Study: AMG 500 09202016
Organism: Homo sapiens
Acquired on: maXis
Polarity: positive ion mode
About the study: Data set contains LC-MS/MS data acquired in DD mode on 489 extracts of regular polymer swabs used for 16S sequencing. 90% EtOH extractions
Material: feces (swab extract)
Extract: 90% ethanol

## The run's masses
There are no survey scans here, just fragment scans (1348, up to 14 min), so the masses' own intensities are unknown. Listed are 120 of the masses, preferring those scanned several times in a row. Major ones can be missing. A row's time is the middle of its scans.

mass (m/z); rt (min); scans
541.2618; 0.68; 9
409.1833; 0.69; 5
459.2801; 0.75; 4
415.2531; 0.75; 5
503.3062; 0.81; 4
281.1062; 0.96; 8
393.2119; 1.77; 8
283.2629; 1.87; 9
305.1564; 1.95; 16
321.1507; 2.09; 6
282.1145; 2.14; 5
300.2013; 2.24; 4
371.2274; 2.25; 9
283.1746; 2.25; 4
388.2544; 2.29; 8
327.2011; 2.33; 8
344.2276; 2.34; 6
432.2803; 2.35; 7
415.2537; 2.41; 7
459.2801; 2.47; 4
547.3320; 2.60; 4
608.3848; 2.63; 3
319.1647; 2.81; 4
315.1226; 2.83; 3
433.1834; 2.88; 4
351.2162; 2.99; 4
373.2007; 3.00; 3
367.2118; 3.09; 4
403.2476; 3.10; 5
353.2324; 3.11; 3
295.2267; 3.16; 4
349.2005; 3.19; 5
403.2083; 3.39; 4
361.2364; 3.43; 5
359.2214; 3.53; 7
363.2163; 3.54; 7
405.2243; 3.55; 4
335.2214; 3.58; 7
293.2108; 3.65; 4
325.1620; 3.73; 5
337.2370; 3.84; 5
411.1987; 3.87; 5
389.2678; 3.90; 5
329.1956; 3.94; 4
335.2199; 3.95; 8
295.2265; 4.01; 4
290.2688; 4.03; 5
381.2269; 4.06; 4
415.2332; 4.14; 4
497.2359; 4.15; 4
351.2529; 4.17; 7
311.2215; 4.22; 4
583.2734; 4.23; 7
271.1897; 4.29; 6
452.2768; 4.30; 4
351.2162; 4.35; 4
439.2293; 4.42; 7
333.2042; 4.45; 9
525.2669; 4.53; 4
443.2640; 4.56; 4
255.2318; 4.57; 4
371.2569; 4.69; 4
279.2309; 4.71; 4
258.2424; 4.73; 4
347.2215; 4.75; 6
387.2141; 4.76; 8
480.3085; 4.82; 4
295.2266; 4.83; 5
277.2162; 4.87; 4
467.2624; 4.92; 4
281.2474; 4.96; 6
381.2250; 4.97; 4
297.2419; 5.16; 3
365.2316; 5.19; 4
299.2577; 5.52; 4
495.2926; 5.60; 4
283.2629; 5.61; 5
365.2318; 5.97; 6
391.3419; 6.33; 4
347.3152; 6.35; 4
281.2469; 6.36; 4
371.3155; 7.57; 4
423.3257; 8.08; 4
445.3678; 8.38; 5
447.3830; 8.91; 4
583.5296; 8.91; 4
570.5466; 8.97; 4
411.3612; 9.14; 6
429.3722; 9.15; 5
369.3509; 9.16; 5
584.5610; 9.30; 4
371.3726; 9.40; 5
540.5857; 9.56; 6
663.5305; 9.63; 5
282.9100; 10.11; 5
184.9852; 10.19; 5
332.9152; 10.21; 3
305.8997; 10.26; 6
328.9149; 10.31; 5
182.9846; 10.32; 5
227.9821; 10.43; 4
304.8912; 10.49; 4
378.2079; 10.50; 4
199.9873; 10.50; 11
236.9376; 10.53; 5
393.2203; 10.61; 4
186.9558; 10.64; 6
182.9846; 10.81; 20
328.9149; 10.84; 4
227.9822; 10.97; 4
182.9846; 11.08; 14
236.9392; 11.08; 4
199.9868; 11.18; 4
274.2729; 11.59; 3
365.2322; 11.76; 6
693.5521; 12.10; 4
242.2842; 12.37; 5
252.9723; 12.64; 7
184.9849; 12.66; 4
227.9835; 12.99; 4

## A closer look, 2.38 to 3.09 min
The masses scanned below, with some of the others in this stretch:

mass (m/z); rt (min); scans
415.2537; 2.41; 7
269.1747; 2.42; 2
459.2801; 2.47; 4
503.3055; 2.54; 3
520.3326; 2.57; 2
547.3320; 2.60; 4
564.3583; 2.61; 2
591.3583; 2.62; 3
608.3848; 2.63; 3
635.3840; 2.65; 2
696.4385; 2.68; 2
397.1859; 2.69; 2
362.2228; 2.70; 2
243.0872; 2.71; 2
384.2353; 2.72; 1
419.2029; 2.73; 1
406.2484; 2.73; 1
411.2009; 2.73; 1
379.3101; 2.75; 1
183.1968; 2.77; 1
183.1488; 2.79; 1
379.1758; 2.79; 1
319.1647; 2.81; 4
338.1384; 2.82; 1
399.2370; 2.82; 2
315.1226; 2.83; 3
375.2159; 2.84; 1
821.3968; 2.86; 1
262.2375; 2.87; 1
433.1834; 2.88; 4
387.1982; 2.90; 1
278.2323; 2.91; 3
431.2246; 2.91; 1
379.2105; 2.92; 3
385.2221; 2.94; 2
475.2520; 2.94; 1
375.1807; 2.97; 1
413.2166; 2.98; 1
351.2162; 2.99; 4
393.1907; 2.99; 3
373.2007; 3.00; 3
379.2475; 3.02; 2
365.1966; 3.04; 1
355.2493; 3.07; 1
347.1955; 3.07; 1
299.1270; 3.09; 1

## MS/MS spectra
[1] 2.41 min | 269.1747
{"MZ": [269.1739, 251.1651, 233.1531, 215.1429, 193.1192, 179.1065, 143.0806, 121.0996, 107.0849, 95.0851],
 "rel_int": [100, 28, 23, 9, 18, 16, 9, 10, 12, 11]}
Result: The ion is C15H25O4+. A better scan would help confirm this.

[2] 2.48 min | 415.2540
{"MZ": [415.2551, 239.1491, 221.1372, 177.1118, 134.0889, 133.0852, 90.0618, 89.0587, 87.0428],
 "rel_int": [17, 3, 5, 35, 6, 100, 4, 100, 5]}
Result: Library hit: Nonaethylene glycol; C18H38O10; [M+H]+; C(O)COCCOCCOCCOCCOCCOCCOCCOCCO. A positional isomer or stereoisomer could give the same spectrum. Compound class: Organic oxygen compounds / Organooxygen compounds.
Peak assignments: 415.2551 precursor; 221.1372 C10H21O5+ from *CCOCCOCCOCCOCCO; 177.1118 C8H17O4+ from *CCOCCOCCOCCO; 133.0852 C6H13O3+ from *CCOCCOCCO; 89.0587 C4H9O2+ from *CCOCCO; 87.0428 C4H7O2+

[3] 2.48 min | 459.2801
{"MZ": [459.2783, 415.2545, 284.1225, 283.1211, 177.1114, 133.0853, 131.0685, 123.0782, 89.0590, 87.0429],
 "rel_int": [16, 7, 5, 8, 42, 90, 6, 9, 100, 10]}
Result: [M+H]+ of C20H42O11. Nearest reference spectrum decaethylene glycol, OCCOCCOCCOCCOCCOCCOCCOCCOCCOCCO; the fit is partial, so an isomer is as likely. Belongs to Organooxygen compounds.
Peak assignments: 459.2783 precursor; 177.1114 C8H17O4+; 133.0853 C6H13O3+; 131.0685 C6H11O3+; 89.0590 C4H9O2+; 87.0429 C4H7O2+

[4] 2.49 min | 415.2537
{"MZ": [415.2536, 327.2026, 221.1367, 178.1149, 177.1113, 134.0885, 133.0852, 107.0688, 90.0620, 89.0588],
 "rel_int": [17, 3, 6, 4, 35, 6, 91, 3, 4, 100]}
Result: Neutral formula C18H38O10 ([M+H]+); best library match Nonaethylene glycol, SMILES OCCOCCOCCOCCOCCOCCOCCOCCOCCO. Compound class: Organic oxygen compounds > Organooxygen compounds.
Peak assignments: 415.2536 precursor; 221.1367 C10H21O5+ from *CCOCCOCCOCCOCCO; 177.1113 C8H17O4+ from *CCOCCOCCOCCO; 133.0852 C6H13O3+ from *CCOCCOCCO; 107.0688 C4H11O3+ from *OCCOCCO; 89.0588 C4H9O2+ from *CCOCCO

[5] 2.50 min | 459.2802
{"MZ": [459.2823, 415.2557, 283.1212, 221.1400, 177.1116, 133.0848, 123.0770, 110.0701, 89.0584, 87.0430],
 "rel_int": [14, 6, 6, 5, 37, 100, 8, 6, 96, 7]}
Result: C20H42O11, [M+H]+: decaethylene glycol or an isomer (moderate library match). OCCOCCOCCOCCOCCOCCOCCOCCOCCOCCO. (Organic oxygen compounds > Organooxygen compounds).
Peak assignments: 459.2823 precursor; 177.1116 C8H17O4+; 133.0848 C6H13O3+; 89.0584 C4H9O2+; 87.0430 C4H7O2+

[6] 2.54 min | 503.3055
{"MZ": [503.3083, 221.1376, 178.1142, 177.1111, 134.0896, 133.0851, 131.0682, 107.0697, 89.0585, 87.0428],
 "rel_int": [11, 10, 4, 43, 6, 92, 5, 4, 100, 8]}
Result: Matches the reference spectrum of undecaethylene glycol. Formula C22H46O12, ion [M+H]+, structure OCCOCCOCCOCCOCCOCCOCCOCCOCCOCCOCCO. (Organooxygen compounds).
Peak assignments: 503.3083 precursor; 221.1376 C10H21O5+ from *CCOCCOCCOCCOCCO; 177.1111 C8H17O4+ from *CCOCCOCCOCCO; 133.0851 C6H13O3+ from *CCOCCOCCO; 107.0697 C4H11O3+ from *OCCOCCO; 89.0585 C4H9O2+ from *CCOCCO; 87.0428 C4H7O2+

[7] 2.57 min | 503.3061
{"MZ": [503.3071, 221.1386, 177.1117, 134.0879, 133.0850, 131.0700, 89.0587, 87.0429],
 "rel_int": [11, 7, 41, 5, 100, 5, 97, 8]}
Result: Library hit: undecaethylene glycol; C22H46O12; [M+H]+; OCCOCCOCCOCCOCCOCCOCCOCCOCCOCCOCCO. Isomers are not excluded. (Organic oxygen compounds / Organooxygen compounds).
Peak assignments: 503.3071 precursor; 177.1117 C8H17O4+ from *CCOCCOCCOCCO; 133.0850 C6H13O3+ from *CCOCCOCCO; 131.0700 C6H11O3+; 89.0587 C4H9O2+ from *CCOCCO; 87.0429 C4H7O2+

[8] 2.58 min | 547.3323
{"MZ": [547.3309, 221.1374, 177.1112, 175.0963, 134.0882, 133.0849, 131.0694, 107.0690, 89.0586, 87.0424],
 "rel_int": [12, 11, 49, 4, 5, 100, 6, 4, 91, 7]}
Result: [M+H]+ of C24H50O13, probably dodecaethylene glycol, OCCOCCOCCOCCOCCOCCOCCOCCOCCOCCOCCOCCO. Class: Organooxygen compounds.
Peak assignments: 547.3309 precursor; 221.1374 C10H21O5+ from *CCOCCOCCOCCOCCO; 177.1112 C8H17O4+ from *CCOCCOCCOCCO; 133.0849 C6H13O3+ from *CCOCCOCCO; 131.0694 C6H11O3+; 89.0586 C4H9O2+ from *CCOCCO; 87.0424 C4H7O2+
Structure candidates for C24H50O13 [M+H]+, most likely first: 0.71 dodecaethylene glycol, OCCOCCOCCOCCOCCOCCOCCOCCOCCOCCOCCOCCO; 0.29 other

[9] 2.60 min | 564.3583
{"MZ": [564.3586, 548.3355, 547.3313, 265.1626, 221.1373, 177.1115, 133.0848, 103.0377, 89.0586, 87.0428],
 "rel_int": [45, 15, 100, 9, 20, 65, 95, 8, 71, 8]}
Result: Elutes with scan 8, and together they fit one molecule, C24H50O13, as [M+H]+ there and [M+NH4]+ here. Formula C24H50O13, ion [M+NH4]+. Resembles dodecaethylene glycol (OCCOCCOCCOCCOCCOCCOCCOCCOCCOCCOCCOCCO) but not peak for peak; possibly an isomer. Belongs to Organic oxygen compounds > Organooxygen compounds.
Peak assignments: 564.3586 precursor; 547.3313 C24H51O13+ (loss of NH3); 265.1626 C12H25O6+; 221.1373 C10H21O5+; 177.1115 C8H17O4+; 133.0848 C6H13O3+; 89.0586 C4H9O2+; 87.0428 C4H7O2+

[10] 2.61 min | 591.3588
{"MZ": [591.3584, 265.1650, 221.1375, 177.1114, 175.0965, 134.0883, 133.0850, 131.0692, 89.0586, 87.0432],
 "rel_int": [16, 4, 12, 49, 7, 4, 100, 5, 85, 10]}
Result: Level 2: HO-PEG13-OH | C26H54O14 | [M+H]+ | OCCOCCOCCOCCOCCOCCOCCOCCOCCOCCOCCOCCOCCO.
Peak assignments: 591.3584 precursor; 221.1375 C10H21O5+ from *CCOCCOCCOCCOCCO; 177.1114 C8H17O4+ from *CCOCCOCCOCCO; 133.0850 C6H13O3+ from *CCOCCOCCO; 131.0692 C6H11O3+; 89.0586 C4H9O2+ from *CCOCCO; 87.0432 C4H7O2+

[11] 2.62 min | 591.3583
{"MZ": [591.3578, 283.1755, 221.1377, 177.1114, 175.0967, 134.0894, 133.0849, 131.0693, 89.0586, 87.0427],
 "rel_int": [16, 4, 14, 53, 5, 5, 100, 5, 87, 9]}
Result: [M+H]+ of HO-PEG13-OH (C26H54O14); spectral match. O(CCOCCO)CCOCCOCCOCCOCCOCCOCCOCCOCCOCCOCCO.
Peak assignments: 591.3578 precursor; 221.1377 C10H21O5+ from *CCOCCOCCOCCOCCO; 177.1114 C8H17O4+ from *CCOCCOCCOCCO; 133.0849 C6H13O3+ from *CCOCCOCCO; 131.0693 C6H11O3+; 89.0586 C4H9O2+ from *CCOCCO; 87.0427 C4H7O2+

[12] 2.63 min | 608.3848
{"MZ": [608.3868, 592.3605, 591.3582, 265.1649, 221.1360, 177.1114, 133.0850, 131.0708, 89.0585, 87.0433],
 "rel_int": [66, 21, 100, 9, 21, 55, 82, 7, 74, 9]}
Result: Elutes with scan 10, and together they fit one molecule, C26H54O14, as [M+H]+ there and [M+NH4]+ here. The ion is then C26H58NO14+.
Peak assignments: 608.3868 precursor; 591.3582 C26H55O14+ (loss of NH3); 221.1360 C10H21O5+; 177.1114 C8H17O4+; 133.0850 C6H13O3+; 89.0585 C4H9O2+; 87.0433 C4H7O2+

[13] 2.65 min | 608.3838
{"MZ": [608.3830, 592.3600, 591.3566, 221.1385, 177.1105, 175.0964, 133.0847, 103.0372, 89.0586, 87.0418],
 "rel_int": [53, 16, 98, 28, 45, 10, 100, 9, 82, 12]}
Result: Elutes with scan 10, and together they fit one molecule, C26H54O14, as [M+H]+ there and [M+NH4]+ here. So this ion is probably C26H58NO14+.
Peak assignments: 608.3830 precursor; 591.3566 C26H55O14+ (loss of NH3); 221.1385 C13H19NO2+•; 177.1105 C8H17O4+; 175.0964 C8H15O4+; 133.0847 C6H13O3+; 89.0586 C4H9O2+

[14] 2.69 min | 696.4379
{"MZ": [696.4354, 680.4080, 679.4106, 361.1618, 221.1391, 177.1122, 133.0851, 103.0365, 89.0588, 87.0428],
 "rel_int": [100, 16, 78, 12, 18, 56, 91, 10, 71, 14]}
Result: The ion is C30H66NO16+. Class: Organooxygen compounds.
Peak assignments: 696.4354 precursor; 679.4106 C30H63O16+ (loss of NH3); 361.1618 C20H25O6+; 221.1391 C13H19NO2+•; 133.0851 C6H13O3+; 89.0588 C4H9O2+; 87.0428 C4H7O2+

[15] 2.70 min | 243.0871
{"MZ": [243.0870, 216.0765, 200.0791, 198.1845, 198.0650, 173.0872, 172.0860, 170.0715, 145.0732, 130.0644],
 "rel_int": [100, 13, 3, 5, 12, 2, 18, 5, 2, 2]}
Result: Neutral formula C12H10N4O2 ([M+H]+); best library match lumichrome, SMILES Cc1cc2nc3nc(O)nc(O)c3nc2cc1C. Stereochemistry is not determined. (Pteridines and derivatives).
Peak assignments: 243.0870 precursor; 216.0765 C11H10N3O2+ (loss of HCN); 198.0650 C11H8N3O+ (loss of CH3NO); 172.0860 C10H10N3+ (loss of C2HNO2); 130.0644 C9H8N+ (loss of C3H3N3O2)

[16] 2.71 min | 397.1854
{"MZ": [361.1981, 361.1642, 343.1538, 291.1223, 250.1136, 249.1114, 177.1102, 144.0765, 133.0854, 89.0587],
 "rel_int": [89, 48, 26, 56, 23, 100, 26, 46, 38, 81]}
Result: Ion C20H29O8+, likely [M+H]+ of C20H28O8; structure open.
Peak assignments: 361.1642 C20H25O6+ (loss of 2 H2O); 343.1538 C20H23O5+ (loss of 3 H2O); 291.1223 C16H19O5+ (loss of C4H10O3); 249.1114 C14H17O4+ (loss of C6H12O4); 177.1102 C8H17O4+; 133.0854 C6H13O3+; 89.0587 C4H9O2+

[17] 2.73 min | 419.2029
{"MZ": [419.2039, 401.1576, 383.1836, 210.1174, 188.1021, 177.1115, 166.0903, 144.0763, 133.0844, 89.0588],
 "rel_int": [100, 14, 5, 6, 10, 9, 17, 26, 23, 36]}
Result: Tentative composition C21H32NaO7+. This ion alone may not settle the call.
Peak assignments: 419.2039 precursor; 177.1115 C8H17O4+; 133.0844 C6H13O3+; 89.0588 C4H9O2+

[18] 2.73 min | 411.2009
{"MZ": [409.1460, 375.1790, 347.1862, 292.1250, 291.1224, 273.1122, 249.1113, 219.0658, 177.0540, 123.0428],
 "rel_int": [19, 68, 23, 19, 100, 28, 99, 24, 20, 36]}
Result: Ion C21H31O8+, likely [M+H]+ of C21H30O8; structure open.
Peak assignments: 375.1790 C21H27O6+ (loss of 2 H2O); 291.1224 C16H19O5+ (loss of C5H12O3); 249.1113 C14H17O4+ (loss of C7H14O4); 177.0540 C10H9O3+; 123.0428 C7H7O2+

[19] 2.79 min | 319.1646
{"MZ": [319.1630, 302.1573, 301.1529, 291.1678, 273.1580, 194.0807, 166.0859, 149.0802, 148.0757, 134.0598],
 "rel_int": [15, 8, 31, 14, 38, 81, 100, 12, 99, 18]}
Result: Ion C17H23N2O4+, likely [M+H]+ of C17H22N2O4; structure open.
Peak assignments: 319.1630 precursor; 301.1529 C17H21N2O3+ (loss of H2O); 291.1678 C16H23N2O3+ (loss of CO); 273.1580 C16H21N2O2+ (loss of CH2O2); 194.0807 C10H12NO3+ (loss of C7H11NO); 166.0859 C9H12NO2+ (loss of C8H11NO2); 148.0757 C9H10NO+ (loss of C8H13NO3); 134.0598 C8H8NO+ (loss of C9H15NO3)

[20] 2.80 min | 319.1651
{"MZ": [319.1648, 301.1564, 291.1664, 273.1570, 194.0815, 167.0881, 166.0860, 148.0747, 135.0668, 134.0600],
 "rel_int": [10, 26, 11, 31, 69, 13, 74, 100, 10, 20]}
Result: Ion C17H23N2O4+, likely [M+H]+ of C17H22N2O4; structure open.
Peak assignments: 319.1648 precursor; 291.1664 C16H23N2O3+ (loss of CO); 273.1570 C16H21N2O2+ (loss of CH2O2); 166.0860 C9H12NO2+ (loss of C8H11NO2); 148.0747 C9H10NO+ (loss of C8H13NO3); 134.0600 C8H8NO+ (loss of C9H15NO3)

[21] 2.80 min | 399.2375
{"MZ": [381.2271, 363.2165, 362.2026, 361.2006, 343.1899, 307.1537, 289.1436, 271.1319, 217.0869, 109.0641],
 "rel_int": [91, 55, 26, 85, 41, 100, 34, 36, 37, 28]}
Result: Tentative composition C21H35O7+.

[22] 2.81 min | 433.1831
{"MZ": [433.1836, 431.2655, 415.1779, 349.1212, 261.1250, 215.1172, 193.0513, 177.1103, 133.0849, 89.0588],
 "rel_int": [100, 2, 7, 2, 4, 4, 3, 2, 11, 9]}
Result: Tentative composition C21H30NaO8+. This ion alone may not settle the call.

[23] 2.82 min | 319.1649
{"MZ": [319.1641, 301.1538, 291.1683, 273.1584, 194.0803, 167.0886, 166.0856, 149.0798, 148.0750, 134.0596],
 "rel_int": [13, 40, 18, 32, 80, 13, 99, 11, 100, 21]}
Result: Ion C17H23N2O4+, likely [M+H]+ of C17H22N2O4; structure open.
Peak assignments: 319.1641 precursor; 301.1538 C17H21N2O3+ (loss of H2O); 291.1683 C16H23N2O3+ (loss of CO); 273.1584 C16H21N2O2+ (loss of CH2O2); 194.0803 C10H12NO3+ (loss of C7H11NO); 166.0856 C9H12NO2+ (loss of C8H11NO2); 148.0750 C9H10NO+ (loss of C8H13NO3); 134.0596 C8H8NO+ (loss of C9H15NO3)

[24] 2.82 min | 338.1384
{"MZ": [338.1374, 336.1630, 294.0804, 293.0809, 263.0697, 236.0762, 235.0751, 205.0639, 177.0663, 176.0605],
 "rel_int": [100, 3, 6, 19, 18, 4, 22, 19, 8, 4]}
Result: The ion is C20H20NO4+. Class: 6,6a-secoaporphines.
Peak assignments: 338.1374 precursor; 263.0697 C17H11O3+ (loss of C3H9NO); 235.0751 C16H11O2+ (loss of C4H9NO2); 205.0639 C15H9O+ (loss of C5H11NO3); 176.0605 C14H8+•

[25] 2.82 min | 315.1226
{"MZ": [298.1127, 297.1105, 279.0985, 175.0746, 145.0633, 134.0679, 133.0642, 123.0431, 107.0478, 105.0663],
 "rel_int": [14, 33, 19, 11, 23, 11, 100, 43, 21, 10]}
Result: Ion C18H19O5+, likely [M+H]+ of C18H18O5; structure open. Class: Furanoid lignans.
Peak assignments: 297.1105 C18H17O4+ (loss of H2O); 279.0985 C18H15O3+ (loss of 2 H2O); 175.0746 C11H11O2+ (loss of C7H8O3); 145.0633 C10H9O+ (loss of C8H10O4); 133.0642 C9H9O+ (loss of C9H10O4); 123.0431 C7H7O2+ (loss of C11H12O3); 107.0478 C7H7O+
Structure candidates for C18H18O5 [M+H]+, most likely first: 0.26 5-Hydroxyenterolactone, O=C1OCC(Cc2cccc(O)c2)C1Cc1cc(O)cc(O)c1; 0.10 4'-Hydroxyenterolactone, O=C1OCC(Cc2ccc(O)c(O)c2)C1Cc1cccc(O)c1; 0.08 4-Hydroxyenterolactone, O=C1OCC(Cc2cccc(O)c2)C1Cc1ccc(O)c(O)c1; 0.04 6'-Hydroxyenterolactone, O=C1OCC(Cc2cc(O)ccc2O)C1Cc1cccc(O)c1; 0.04 6-Hydroxyenterolactone, O=C1OCC(Cc2cccc(O)c2)C1Cc1cc(O)ccc1O; 0.48 other

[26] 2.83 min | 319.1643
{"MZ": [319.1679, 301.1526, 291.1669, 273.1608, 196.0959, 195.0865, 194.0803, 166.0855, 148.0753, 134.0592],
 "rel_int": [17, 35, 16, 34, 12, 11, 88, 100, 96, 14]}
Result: Ion C17H23N2O4+, likely [M+H]+ of C17H22N2O4; structure open.
Peak assignments: 301.1526 C17H21N2O3+ (loss of H2O); 291.1669 C16H23N2O3+ (loss of CO); 196.0959 C10H14NO3+ (loss of C7H9NO); 194.0803 C10H12NO3+ (loss of C7H11NO); 166.0855 C9H12NO2+ (loss of C8H11NO2); 148.0753 C9H10NO+ (loss of C8H13NO3); 134.0592 C8H8NO+ (loss of C9H15NO3)

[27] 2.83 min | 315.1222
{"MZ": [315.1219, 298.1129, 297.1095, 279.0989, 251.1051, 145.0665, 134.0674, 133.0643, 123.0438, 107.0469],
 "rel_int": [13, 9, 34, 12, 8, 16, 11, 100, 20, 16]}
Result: Ion C18H19O5+, likely [M+H]+ of C18H18O5; structure open. Class: Furanoid lignans.
Peak assignments: 315.1219 precursor; 297.1095 C18H17O4+ (loss of H2O); 279.0989 C18H15O3+ (loss of 2 H2O); 251.1051 C17H15O2+ (loss of CH2O2 + H2O); 133.0643 C9H9O+ (loss of C9H10O4); 123.0438 C7H7O2+ (loss of C11H12O3)
Structure candidates for C18H18O5 [M+H]+, most likely first: 0.26 5-Hydroxyenterolactone, O=C1OCC(Cc2cccc(O)c2)C1Cc1cc(O)cc(O)c1; 0.10 4'-Hydroxyenterolactone, O=C1OCC(Cc2ccc(O)c(O)c2)C1Cc1cccc(O)c1; 0.08 4-Hydroxyenterolactone, O=C1OCC(Cc2cccc(O)c2)C1Cc1ccc(O)c(O)c1; 0.04 6'-Hydroxyenterolactone, O=C1OCC(Cc2cc(O)ccc2O)C1Cc1cccc(O)c1; 0.04 6-Hydroxyenterolactone, O=C1OCC(Cc2cccc(O)c2)C1Cc1cc(O)ccc1O; 0.48 other

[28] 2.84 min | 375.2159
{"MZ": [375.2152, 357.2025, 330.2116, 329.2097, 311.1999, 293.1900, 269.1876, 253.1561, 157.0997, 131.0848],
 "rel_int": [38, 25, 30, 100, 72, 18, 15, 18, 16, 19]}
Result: The ion is C22H31O5+.
Peak assignments: 375.2152 precursor; 357.2025 C22H29O4+ (loss of H2O); 329.2097 C21H29O3+ (loss of CH2O2); 311.1999 C21H27O2+ (loss of CH2O2 + H2O); 293.1900 C21H25O+; 269.1876 C19H25O+ (loss of C3H6O4); 253.1561 C18H21O+ (loss of C4H10O4); 157.0997 C12H13+; 131.0848 C10H11+

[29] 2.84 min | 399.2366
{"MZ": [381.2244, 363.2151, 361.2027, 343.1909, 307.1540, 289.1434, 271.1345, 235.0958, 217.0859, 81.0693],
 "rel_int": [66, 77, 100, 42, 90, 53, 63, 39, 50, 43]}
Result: Precursor loses H2O to 381.2244, 2 H2O to 363.2151. Fragments with one fitting formula: 81.0693 C6H9+.

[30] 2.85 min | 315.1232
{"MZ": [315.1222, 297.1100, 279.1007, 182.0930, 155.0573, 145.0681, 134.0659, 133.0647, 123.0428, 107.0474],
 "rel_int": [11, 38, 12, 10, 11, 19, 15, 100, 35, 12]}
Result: Ion C18H19O5+, likely [M+H]+ of C18H18O5; structure open.
Peak assignments: 315.1222 precursor; 297.1100 C18H17O4+ (loss of H2O); 279.1007 C18H15O3+ (loss of 2 H2O); 182.0930 C10H14O3+•; 133.0647 C9H9O+ (loss of C9H10O4); 123.0428 C7H7O2+ (loss of C11H12O3); 107.0474 C7H7O+
Structure candidates for C18H18O5 [M+H]+, most likely first: 0.21 5-Hydroxyenterolactone, O=C1OCC(Cc2cccc(O)c2)C1Cc1cc(O)cc(O)c1; 0.10 6-Hydroxyenterolactone, O=C1OCC(Cc2cccc(O)c2)C1Cc1cc(O)ccc1O; 0.09 4-Hydroxyenterolactone, O=C1OCC(Cc2cccc(O)c2)C1Cc1ccc(O)c(O)c1; 0.04 2-Hydroxyenterolactone, O=C1OCC(Cc2cccc(O)c2)C1Cc1cccc(O)c1O; 0.56 other

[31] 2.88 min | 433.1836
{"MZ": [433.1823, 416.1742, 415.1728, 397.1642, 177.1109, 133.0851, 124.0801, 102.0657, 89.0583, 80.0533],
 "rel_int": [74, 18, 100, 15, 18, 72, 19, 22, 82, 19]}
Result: Precursor loses H2O to 415.1728. Fragments with one fitting formula: 89.0583 C4H9O2+. Often a marker: 89.0583 (polyethylene glycol unit); isomers are possible.

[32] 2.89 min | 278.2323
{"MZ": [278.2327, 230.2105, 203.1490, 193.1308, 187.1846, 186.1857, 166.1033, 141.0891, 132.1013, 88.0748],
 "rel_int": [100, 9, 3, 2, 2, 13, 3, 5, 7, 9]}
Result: The ion is C14H32NO4+. A better scan would help confirm this.

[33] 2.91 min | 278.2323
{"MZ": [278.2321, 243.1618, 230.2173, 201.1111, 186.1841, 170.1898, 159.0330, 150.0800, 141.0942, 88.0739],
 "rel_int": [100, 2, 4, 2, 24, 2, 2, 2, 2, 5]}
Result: The ion is C14H32NO4+. A better scan would help confirm this.
Peak assignments: 278.2321 precursor; 186.1841 C11H24NO+ (loss of C3H8O3); 170.1898 C11H24N+ (loss of C3H8O4)
Structure candidates for C14H31NO4 [M+H]+, most likely first: 0.18 3-[2,3-dihydroxypropyl(octyl)amino]propane-1,2-diol, CCCCCCCCN(CC(O)CO)CC(O)CO; 0.12 CCCCCCCC[N+]([O-])(CCO)CCOCCO (in silico); 0.70 other

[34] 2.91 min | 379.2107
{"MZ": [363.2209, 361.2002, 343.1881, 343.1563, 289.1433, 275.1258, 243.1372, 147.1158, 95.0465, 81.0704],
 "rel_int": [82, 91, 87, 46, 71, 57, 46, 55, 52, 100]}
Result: Ion C21H31O6+, likely [M+H]+ of C21H30O6; structure open.

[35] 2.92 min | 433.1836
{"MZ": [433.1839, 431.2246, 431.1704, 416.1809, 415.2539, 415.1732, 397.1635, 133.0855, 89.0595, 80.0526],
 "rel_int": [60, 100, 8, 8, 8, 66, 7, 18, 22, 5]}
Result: Fragments with one fitting formula: 133.0855 C6H13O3+, 89.0595 C4H9O2+. Often a marker: 133.0855 (polyethylene glycol unit), 89.0595 (polyethylene glycol unit); isomers are possible.

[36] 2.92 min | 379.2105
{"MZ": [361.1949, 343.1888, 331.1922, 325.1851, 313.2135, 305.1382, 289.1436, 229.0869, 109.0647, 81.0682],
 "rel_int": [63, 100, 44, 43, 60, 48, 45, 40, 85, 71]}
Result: Ion C21H31O6+, likely [M+H]+ of C21H30O6; structure open.

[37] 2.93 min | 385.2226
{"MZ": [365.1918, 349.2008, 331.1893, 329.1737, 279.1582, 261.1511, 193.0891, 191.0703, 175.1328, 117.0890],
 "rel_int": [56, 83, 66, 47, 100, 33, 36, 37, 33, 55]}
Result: Tentative composition C20H33O7+.

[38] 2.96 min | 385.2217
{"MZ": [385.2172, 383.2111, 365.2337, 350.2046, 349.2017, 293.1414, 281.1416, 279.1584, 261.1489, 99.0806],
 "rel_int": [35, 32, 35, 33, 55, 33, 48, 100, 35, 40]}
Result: Ion C20H33O7+, likely [M+H]+ of C20H32O7; structure open.

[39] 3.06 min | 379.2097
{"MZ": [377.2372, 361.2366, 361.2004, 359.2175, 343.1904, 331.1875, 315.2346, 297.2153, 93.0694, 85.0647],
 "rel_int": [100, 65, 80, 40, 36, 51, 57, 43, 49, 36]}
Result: The ion is C21H31O6+. A better scan would help confirm this.

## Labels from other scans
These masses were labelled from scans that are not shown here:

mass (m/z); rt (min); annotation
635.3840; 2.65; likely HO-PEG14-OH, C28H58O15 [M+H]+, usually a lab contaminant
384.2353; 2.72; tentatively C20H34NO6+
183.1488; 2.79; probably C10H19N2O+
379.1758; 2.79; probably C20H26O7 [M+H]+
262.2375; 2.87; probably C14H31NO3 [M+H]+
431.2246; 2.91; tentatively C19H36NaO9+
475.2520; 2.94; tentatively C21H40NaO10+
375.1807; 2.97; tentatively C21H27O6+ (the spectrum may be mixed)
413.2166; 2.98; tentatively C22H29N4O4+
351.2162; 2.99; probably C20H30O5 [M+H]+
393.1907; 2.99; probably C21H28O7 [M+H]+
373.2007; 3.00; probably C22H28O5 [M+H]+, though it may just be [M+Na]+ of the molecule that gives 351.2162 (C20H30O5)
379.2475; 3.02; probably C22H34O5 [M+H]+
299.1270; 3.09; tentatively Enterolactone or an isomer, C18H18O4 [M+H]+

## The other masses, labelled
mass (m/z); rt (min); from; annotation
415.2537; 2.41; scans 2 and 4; putatively Nonaethylene glycol, C18H38O10 [M+H]+, usually a lab contaminant
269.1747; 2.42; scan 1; probably C15H25O4+
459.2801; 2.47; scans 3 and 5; tentatively decaethylene glycol or an isomer, C20H42O11 [M+H]+, usually a lab contaminant
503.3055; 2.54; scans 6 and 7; putatively undecaethylene glycol, C22H46O12 [M+H]+, usually a lab contaminant
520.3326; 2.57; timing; probably [M+NH4]+ of the molecule that gives 503.3055 (putatively undecaethylene glycol), usually a lab contaminant
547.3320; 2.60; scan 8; likely dodecaethylene glycol, C24H50O13 [M+H]+, usually a lab contaminant
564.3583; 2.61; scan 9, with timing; probably [M+NH4]+ of the molecule that gives 547.3320 (likely dodecaethylene glycol), usually a lab contaminant
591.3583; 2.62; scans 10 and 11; putatively HO-PEG13-OH, C26H54O14 [M+H]+, usually a lab contaminant
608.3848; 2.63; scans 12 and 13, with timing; probably [M+NH4]+ of the molecule that gives 591.3583 (putatively HO-PEG13-OH), usually a lab contaminant
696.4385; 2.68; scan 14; C30H66NO16+
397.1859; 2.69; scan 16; probably C20H28O8 [M+H]+
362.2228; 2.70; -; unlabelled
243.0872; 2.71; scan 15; putatively lumichrome, C12H10N4O2 [M+H]+
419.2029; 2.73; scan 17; tentatively C21H32NaO7+
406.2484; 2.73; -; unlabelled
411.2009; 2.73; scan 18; probably C21H30O8 [M+H]+
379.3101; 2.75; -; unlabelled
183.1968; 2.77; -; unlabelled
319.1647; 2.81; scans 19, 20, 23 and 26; probably C17H22N2O4 [M+H]+
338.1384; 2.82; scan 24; C20H20NO4+
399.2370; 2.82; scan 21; tentatively C21H35O7+
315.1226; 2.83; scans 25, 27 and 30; probably C18H18O5 [M+H]+
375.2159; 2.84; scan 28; C22H31O5+
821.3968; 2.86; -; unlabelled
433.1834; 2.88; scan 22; tentatively C21H30NaO8+
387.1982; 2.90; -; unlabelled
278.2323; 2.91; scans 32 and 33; probably C14H32NO4+
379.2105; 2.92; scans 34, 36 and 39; probably C21H30O6 [M+H]+
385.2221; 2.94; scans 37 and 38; probably C20H32O7 [M+H]+
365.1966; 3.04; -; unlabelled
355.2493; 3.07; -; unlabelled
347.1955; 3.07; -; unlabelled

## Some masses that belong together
- At 2.54 min, 2 masses probably come from one molecule, putatively undecaethylene glycol (C22H46O12), usually a lab contaminant: 503.3055 [M+H]+ and 520.3326 [M+NH4]+.
- At 2.60 min, 2 masses probably come from one molecule, likely dodecaethylene glycol (C24H50O13), usually a lab contaminant: 547.3320 [M+H]+ and 564.3583 [M+NH4]+.
- At 2.62 min, 2 masses probably come from one molecule, putatively HO-PEG13-OH (C26H54O14), usually a lab contaminant: 591.3583 [M+H]+ and 608.3848 [M+NH4]+.